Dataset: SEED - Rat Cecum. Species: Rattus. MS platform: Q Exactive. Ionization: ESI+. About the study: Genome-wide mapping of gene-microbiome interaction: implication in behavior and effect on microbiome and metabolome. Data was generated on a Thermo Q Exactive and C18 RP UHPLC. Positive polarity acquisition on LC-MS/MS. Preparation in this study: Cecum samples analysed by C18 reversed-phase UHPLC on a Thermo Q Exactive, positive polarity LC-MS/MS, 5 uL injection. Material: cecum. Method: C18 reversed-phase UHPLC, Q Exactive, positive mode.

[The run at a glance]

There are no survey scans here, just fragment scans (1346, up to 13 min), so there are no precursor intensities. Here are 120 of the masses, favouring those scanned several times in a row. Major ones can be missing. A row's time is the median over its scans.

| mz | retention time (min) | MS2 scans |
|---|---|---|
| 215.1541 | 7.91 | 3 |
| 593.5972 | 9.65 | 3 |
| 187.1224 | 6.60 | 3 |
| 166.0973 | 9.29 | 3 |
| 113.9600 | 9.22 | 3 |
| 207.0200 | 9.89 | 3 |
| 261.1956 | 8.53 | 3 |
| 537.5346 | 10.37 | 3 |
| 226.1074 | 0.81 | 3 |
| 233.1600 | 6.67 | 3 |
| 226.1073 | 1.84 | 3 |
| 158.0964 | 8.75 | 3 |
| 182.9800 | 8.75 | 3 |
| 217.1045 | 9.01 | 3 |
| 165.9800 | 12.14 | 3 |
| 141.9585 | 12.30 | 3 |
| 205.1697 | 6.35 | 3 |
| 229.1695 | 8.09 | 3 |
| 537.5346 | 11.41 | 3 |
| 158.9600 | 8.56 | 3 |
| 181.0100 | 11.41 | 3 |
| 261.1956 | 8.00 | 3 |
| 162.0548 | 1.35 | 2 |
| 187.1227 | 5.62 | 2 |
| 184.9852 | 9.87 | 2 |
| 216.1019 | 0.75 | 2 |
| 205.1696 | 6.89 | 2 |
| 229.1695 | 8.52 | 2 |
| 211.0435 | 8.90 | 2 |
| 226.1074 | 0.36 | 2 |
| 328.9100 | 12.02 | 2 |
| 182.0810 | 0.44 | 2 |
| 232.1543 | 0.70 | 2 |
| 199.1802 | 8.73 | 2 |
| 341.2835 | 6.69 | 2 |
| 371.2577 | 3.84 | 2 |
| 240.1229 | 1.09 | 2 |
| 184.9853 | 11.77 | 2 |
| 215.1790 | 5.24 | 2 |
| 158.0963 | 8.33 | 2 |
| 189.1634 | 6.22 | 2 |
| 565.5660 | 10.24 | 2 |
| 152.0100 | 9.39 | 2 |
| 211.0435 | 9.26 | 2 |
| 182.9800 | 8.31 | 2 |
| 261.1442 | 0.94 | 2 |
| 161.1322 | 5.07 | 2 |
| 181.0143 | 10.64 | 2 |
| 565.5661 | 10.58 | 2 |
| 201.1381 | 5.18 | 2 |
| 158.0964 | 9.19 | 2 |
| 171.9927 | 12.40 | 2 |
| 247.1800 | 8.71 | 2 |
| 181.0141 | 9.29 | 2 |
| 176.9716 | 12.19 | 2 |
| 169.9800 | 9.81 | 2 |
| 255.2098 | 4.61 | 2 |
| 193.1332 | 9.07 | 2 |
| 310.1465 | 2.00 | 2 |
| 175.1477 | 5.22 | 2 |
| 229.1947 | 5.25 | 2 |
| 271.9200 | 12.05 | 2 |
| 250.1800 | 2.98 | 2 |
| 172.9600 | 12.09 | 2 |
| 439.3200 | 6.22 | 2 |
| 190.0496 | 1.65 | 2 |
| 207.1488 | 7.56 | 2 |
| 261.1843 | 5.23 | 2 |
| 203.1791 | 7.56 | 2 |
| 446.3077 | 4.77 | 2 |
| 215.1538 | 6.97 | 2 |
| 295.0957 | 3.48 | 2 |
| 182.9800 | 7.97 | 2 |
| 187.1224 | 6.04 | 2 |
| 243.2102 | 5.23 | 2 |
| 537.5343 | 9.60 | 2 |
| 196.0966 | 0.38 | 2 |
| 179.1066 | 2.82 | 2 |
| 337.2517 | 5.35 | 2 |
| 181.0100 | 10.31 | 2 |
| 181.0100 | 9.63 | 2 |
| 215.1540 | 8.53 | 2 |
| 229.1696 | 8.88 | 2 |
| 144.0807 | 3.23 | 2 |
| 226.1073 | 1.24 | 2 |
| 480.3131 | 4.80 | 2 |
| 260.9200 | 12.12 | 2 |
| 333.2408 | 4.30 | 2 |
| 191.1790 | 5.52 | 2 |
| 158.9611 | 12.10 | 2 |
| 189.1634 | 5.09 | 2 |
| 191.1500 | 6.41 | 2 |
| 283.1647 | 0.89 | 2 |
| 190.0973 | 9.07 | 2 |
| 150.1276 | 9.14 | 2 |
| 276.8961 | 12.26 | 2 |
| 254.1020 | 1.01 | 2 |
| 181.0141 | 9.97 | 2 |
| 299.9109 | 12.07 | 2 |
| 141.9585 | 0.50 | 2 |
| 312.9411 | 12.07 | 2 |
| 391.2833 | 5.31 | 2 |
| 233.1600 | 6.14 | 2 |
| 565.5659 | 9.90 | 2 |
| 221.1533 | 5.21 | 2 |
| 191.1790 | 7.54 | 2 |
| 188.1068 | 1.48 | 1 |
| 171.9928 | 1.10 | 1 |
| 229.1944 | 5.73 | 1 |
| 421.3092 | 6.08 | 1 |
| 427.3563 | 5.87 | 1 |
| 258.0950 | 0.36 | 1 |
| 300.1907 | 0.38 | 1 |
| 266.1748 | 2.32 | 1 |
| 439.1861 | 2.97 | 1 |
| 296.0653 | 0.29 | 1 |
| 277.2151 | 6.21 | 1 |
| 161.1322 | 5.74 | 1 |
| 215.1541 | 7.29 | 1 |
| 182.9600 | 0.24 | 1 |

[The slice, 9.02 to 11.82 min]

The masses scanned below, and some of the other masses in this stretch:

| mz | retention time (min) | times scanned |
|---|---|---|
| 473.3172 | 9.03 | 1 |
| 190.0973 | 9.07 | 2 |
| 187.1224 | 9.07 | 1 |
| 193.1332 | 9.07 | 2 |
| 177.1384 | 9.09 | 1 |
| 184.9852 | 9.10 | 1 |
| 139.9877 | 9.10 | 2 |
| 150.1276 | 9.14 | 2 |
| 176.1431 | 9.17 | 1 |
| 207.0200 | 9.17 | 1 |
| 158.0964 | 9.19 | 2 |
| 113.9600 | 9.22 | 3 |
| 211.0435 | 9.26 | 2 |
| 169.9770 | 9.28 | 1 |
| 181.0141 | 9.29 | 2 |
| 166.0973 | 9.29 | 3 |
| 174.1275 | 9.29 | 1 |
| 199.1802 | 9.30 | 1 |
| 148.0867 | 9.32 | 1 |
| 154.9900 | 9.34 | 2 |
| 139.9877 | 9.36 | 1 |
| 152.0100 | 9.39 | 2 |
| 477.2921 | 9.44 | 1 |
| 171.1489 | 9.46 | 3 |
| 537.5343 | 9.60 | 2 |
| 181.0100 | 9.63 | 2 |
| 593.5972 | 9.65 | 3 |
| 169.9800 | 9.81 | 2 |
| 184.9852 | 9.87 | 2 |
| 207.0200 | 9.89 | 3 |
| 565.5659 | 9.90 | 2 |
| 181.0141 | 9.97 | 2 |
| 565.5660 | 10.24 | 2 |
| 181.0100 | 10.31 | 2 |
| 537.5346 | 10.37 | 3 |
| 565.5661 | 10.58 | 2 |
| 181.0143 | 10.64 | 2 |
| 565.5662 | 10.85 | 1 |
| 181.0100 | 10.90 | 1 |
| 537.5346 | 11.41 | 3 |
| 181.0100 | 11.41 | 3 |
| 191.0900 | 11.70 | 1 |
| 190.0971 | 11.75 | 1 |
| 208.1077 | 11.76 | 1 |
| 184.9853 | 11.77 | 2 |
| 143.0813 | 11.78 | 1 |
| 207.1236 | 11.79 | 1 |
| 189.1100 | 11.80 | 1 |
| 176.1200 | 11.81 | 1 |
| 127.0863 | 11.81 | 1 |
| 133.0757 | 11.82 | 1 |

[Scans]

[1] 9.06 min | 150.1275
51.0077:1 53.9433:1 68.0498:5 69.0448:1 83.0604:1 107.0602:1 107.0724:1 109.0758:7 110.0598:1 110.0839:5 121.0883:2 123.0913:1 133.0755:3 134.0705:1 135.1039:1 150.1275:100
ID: Composition C10H16N+; not identified further.

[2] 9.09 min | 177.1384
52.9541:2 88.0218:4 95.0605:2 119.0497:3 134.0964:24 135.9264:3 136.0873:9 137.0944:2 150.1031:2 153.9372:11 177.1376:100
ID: Tentative composition C11H17N2+.

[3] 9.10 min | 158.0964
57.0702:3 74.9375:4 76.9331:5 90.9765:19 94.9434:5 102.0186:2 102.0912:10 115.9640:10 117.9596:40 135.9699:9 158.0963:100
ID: Reads as inorganic or metal-containing ion. Confidence 0.80.

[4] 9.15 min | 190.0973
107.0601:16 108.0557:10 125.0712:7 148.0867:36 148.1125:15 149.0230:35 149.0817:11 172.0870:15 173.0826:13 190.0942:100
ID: Mass differences fit H2O to 172.0870, C2H2O to 148.0867. Small ions: 148.0867 C8H10N3+, 125.0712 C6H9N2O+, 108.0557 C5H6N3+, 107.0601 C6H7N2+. No confident formula. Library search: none.

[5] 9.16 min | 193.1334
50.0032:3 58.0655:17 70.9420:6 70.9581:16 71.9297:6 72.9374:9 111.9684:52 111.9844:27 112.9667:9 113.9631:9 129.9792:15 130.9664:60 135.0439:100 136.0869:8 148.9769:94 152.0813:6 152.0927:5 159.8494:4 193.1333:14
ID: Tentative composition C11H17N2O+. A better scan would help confirm this. Some main peaks are unassigned, so the spectrum may be mixed.

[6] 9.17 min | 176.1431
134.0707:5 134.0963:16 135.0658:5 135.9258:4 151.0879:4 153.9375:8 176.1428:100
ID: Tentative composition C12H18N+.

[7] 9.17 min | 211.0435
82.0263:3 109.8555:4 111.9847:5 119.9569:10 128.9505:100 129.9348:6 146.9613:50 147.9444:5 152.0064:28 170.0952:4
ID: Reads as inorganic or metal-containing ion. Confidence 0.80.

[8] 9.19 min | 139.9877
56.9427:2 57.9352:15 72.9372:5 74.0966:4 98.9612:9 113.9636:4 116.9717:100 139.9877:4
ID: Likely nickel adduct ion: NiC4H6N2+. Confidence 0.60.

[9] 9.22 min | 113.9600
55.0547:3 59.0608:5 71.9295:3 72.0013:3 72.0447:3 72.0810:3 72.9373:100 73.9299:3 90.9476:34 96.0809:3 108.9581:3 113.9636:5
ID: Reads as inorganic or metal-containing ion. Confidence 0.80.

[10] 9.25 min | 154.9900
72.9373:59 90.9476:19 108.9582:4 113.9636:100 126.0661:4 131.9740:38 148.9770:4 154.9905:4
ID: Reads as inorganic or metal-containing ion. Confidence 0.80.

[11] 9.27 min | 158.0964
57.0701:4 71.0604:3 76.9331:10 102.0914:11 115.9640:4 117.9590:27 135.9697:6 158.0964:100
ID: Reads as inorganic or metal-containing ion. Confidence 0.80.

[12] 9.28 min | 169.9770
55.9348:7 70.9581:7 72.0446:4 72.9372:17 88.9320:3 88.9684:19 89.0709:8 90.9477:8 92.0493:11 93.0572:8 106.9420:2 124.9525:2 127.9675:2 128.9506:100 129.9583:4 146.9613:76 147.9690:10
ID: Reads as inorganic or metal-containing ion. Confidence 0.80.

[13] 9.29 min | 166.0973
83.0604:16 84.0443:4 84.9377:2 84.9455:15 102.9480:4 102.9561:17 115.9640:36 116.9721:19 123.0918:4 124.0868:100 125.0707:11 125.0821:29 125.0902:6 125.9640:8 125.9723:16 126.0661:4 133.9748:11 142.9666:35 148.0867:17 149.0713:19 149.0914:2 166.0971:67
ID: C8H12N3O+; most likely C8H11N3O as [M+H]+. No structure assigned.

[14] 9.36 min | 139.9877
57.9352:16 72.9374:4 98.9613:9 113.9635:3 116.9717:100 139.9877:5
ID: Reads as inorganic or metal-containing ion. Confidence 0.80.

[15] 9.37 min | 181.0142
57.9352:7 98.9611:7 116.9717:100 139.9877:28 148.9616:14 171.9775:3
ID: Reads as inorganic or metal-containing ion. Confidence 0.80.

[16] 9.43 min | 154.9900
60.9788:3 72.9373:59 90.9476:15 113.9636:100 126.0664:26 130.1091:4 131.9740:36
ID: Reads as inorganic or metal-containing ion. Confidence 0.80.

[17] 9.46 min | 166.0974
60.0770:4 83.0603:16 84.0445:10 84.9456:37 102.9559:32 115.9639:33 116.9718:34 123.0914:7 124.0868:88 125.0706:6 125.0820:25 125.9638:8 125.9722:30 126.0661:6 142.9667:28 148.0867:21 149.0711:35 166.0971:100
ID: C8H12N3O+; most likely C8H11N3O as [M+H]+. No structure assigned.

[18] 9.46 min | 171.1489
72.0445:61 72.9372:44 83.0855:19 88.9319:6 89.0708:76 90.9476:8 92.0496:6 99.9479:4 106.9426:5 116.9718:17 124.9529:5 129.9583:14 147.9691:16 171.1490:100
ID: Tentatively 3-Cyclohexyl-1,1-dimethylurea, CN(C)C(=O)NC1CCCCC1 (C9H18N2O, [M+H]+). Confidence 0.58.
Possible structures for C9H18N2O [M+H]+ (probability): 0.58 3-Cyclohexyl-1,1-dimethylurea, CN(C)C(=O)NC1CCCCC1; 0.42 other
Peak formulas, by exact mass: m/z 72.0445 C3H6NO+; m/z 83.0855 C6H11+; m/z 89.0708 C3H9N2O+; m/z 92.0496 C6H6N+; m/z 171.1490 C9H19N2O+ (precursor)

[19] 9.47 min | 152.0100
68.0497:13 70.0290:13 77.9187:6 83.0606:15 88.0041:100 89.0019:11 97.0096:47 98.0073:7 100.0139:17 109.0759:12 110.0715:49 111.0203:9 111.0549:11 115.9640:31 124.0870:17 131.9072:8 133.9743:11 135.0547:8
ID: Small ions: 70.0290 C3H4NO+, 68.0497 C4H6N+. No confident formula. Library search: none.

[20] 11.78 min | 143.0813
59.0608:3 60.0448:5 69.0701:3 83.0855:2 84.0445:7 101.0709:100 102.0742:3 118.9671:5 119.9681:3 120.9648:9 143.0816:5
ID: C6H11N2O2+; most likely C6H10N2O2 as [M+H]+. No structure assigned. Confidence 0.94.
Possible structures for C6H10N2O2 [M+H]+ (probability): 0.22 N-[(Z)-2-acetamidoethenyl]acetamide, CC(=O)NC=CNC(C)=O; 0.09 CC(=O)N=C(C)NC(C)=O (in silico); 0.69 other
Peak formulas, by exact mass: m/z 60.0448 C2H6NO+; m/z 84.0445 C4H6NO+; m/z 101.0709 C4H9N2O+; m/z 143.0816 C6H11N2O2+ (precursor)

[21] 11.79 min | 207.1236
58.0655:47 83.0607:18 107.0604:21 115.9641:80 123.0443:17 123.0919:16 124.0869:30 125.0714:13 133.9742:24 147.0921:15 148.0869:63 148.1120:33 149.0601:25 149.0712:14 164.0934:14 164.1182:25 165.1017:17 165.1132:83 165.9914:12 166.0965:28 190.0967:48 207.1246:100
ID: Composition C10H15N4O+; not identified further. Confidence 1.00.
Peak formulas, by exact mass: m/z 58.0655 C3H8N+; m/z 83.0607 C4H7N2+; m/z 107.0604 C6H7N2+; m/z 123.0919 C7H11N2+; m/z 124.0869 C6H10N3+; m/z 125.0714 C6H9N2O+; m/z 147.0921 C9H11N2+; m/z 148.0869 C8H10N3+; m/z 149.0712 C8H9N2O+; m/z 164.0934 C9H12N2O+•; m/z 164.1182 C9H14N3+; m/z 165.1017 C9H13N2O+; m/z 165.1132 C8H13N4+; m/z 166.0965 C8H12N3O+; m/z 190.0967 C10H12N3O+; m/z 207.1246 C10H15N4O+ (precursor)

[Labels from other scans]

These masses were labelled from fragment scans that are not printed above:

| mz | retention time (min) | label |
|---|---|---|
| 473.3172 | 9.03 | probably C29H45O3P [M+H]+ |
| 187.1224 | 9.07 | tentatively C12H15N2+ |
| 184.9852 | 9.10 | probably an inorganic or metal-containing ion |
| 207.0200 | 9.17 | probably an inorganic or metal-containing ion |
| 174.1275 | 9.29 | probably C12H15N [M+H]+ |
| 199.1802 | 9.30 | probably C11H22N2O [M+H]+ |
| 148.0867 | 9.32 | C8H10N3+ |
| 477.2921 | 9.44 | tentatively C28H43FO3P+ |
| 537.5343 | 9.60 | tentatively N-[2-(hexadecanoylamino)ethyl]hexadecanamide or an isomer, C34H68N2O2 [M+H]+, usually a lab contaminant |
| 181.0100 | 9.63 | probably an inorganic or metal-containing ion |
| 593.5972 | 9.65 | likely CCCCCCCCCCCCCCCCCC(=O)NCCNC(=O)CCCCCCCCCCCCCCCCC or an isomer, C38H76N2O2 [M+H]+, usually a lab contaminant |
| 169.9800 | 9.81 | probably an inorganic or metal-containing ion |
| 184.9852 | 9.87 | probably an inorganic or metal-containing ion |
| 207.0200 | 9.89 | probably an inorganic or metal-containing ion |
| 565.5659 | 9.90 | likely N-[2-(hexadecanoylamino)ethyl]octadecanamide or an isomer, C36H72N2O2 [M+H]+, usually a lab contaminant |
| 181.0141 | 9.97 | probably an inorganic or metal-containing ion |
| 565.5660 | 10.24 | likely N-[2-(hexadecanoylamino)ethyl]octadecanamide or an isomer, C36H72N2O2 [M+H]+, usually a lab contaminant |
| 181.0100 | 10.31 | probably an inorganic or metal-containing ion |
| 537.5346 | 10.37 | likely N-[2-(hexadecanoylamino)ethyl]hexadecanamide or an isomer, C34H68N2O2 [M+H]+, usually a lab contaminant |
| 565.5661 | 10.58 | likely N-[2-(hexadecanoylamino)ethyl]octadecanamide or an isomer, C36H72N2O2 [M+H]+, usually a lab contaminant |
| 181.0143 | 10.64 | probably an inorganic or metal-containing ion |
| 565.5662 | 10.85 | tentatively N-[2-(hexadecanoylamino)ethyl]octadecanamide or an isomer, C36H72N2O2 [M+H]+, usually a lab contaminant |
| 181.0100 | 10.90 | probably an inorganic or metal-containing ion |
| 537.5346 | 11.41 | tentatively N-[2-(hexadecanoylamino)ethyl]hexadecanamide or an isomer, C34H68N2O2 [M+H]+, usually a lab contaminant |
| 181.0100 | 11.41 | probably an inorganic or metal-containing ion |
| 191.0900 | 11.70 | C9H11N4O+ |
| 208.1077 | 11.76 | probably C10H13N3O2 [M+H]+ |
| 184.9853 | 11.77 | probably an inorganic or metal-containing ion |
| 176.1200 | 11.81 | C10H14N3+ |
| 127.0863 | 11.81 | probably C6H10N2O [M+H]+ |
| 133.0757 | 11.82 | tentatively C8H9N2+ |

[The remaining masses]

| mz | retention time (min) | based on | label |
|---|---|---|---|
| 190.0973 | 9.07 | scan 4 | unknown |
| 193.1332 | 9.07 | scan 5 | tentatively C11H17N2O+ (the spectrum may be mixed) |
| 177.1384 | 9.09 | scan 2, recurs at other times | tentatively C11H17N2+ (perhaps background, or a peak's tail) |
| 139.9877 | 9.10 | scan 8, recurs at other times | probably a nickel adduct ion (perhaps background, or a peak's tail) |
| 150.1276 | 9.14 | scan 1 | probably C10H16N+ |
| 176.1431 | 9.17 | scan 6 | tentatively C12H18N+ |
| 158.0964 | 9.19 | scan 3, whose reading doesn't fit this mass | unknown |
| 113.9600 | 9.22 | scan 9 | probably an inorganic or metal-containing ion |
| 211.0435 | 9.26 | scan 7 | probably an inorganic or metal-containing ion |
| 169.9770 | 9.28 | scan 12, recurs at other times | probably an inorganic or metal-containing ion (perhaps background, or a peak's tail) |
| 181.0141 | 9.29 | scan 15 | probably an inorganic or metal-containing ion |
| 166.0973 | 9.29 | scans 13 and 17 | probably C8H11N3O [M+H]+ |
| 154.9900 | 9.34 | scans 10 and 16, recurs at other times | probably an inorganic or metal-containing ion (perhaps background, or a peak's tail) |
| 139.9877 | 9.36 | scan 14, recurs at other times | probably an inorganic or metal-containing ion (perhaps background, or a peak's tail) |
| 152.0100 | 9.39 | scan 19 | unknown |
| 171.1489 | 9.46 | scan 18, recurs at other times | tentatively 3-Cyclohexyl-1,1-dimethylurea, C9H18N2O [M+H]+ (perhaps background, or a peak's tail) |
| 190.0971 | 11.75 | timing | probably [M+H-H2O]+ of the molecule that gives 208.1077 (C10H13N3O2) |
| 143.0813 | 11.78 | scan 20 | probably C6H10N2O2 [M+H]+ |
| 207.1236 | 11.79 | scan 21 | C10H15N4O+ |
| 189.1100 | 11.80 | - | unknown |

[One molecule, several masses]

- At 11.76 min, 2 masses probably come from one molecule, C10H13N3O2: 208.1077 [M+H]+ and 190.0971 [M+H-H2O]+.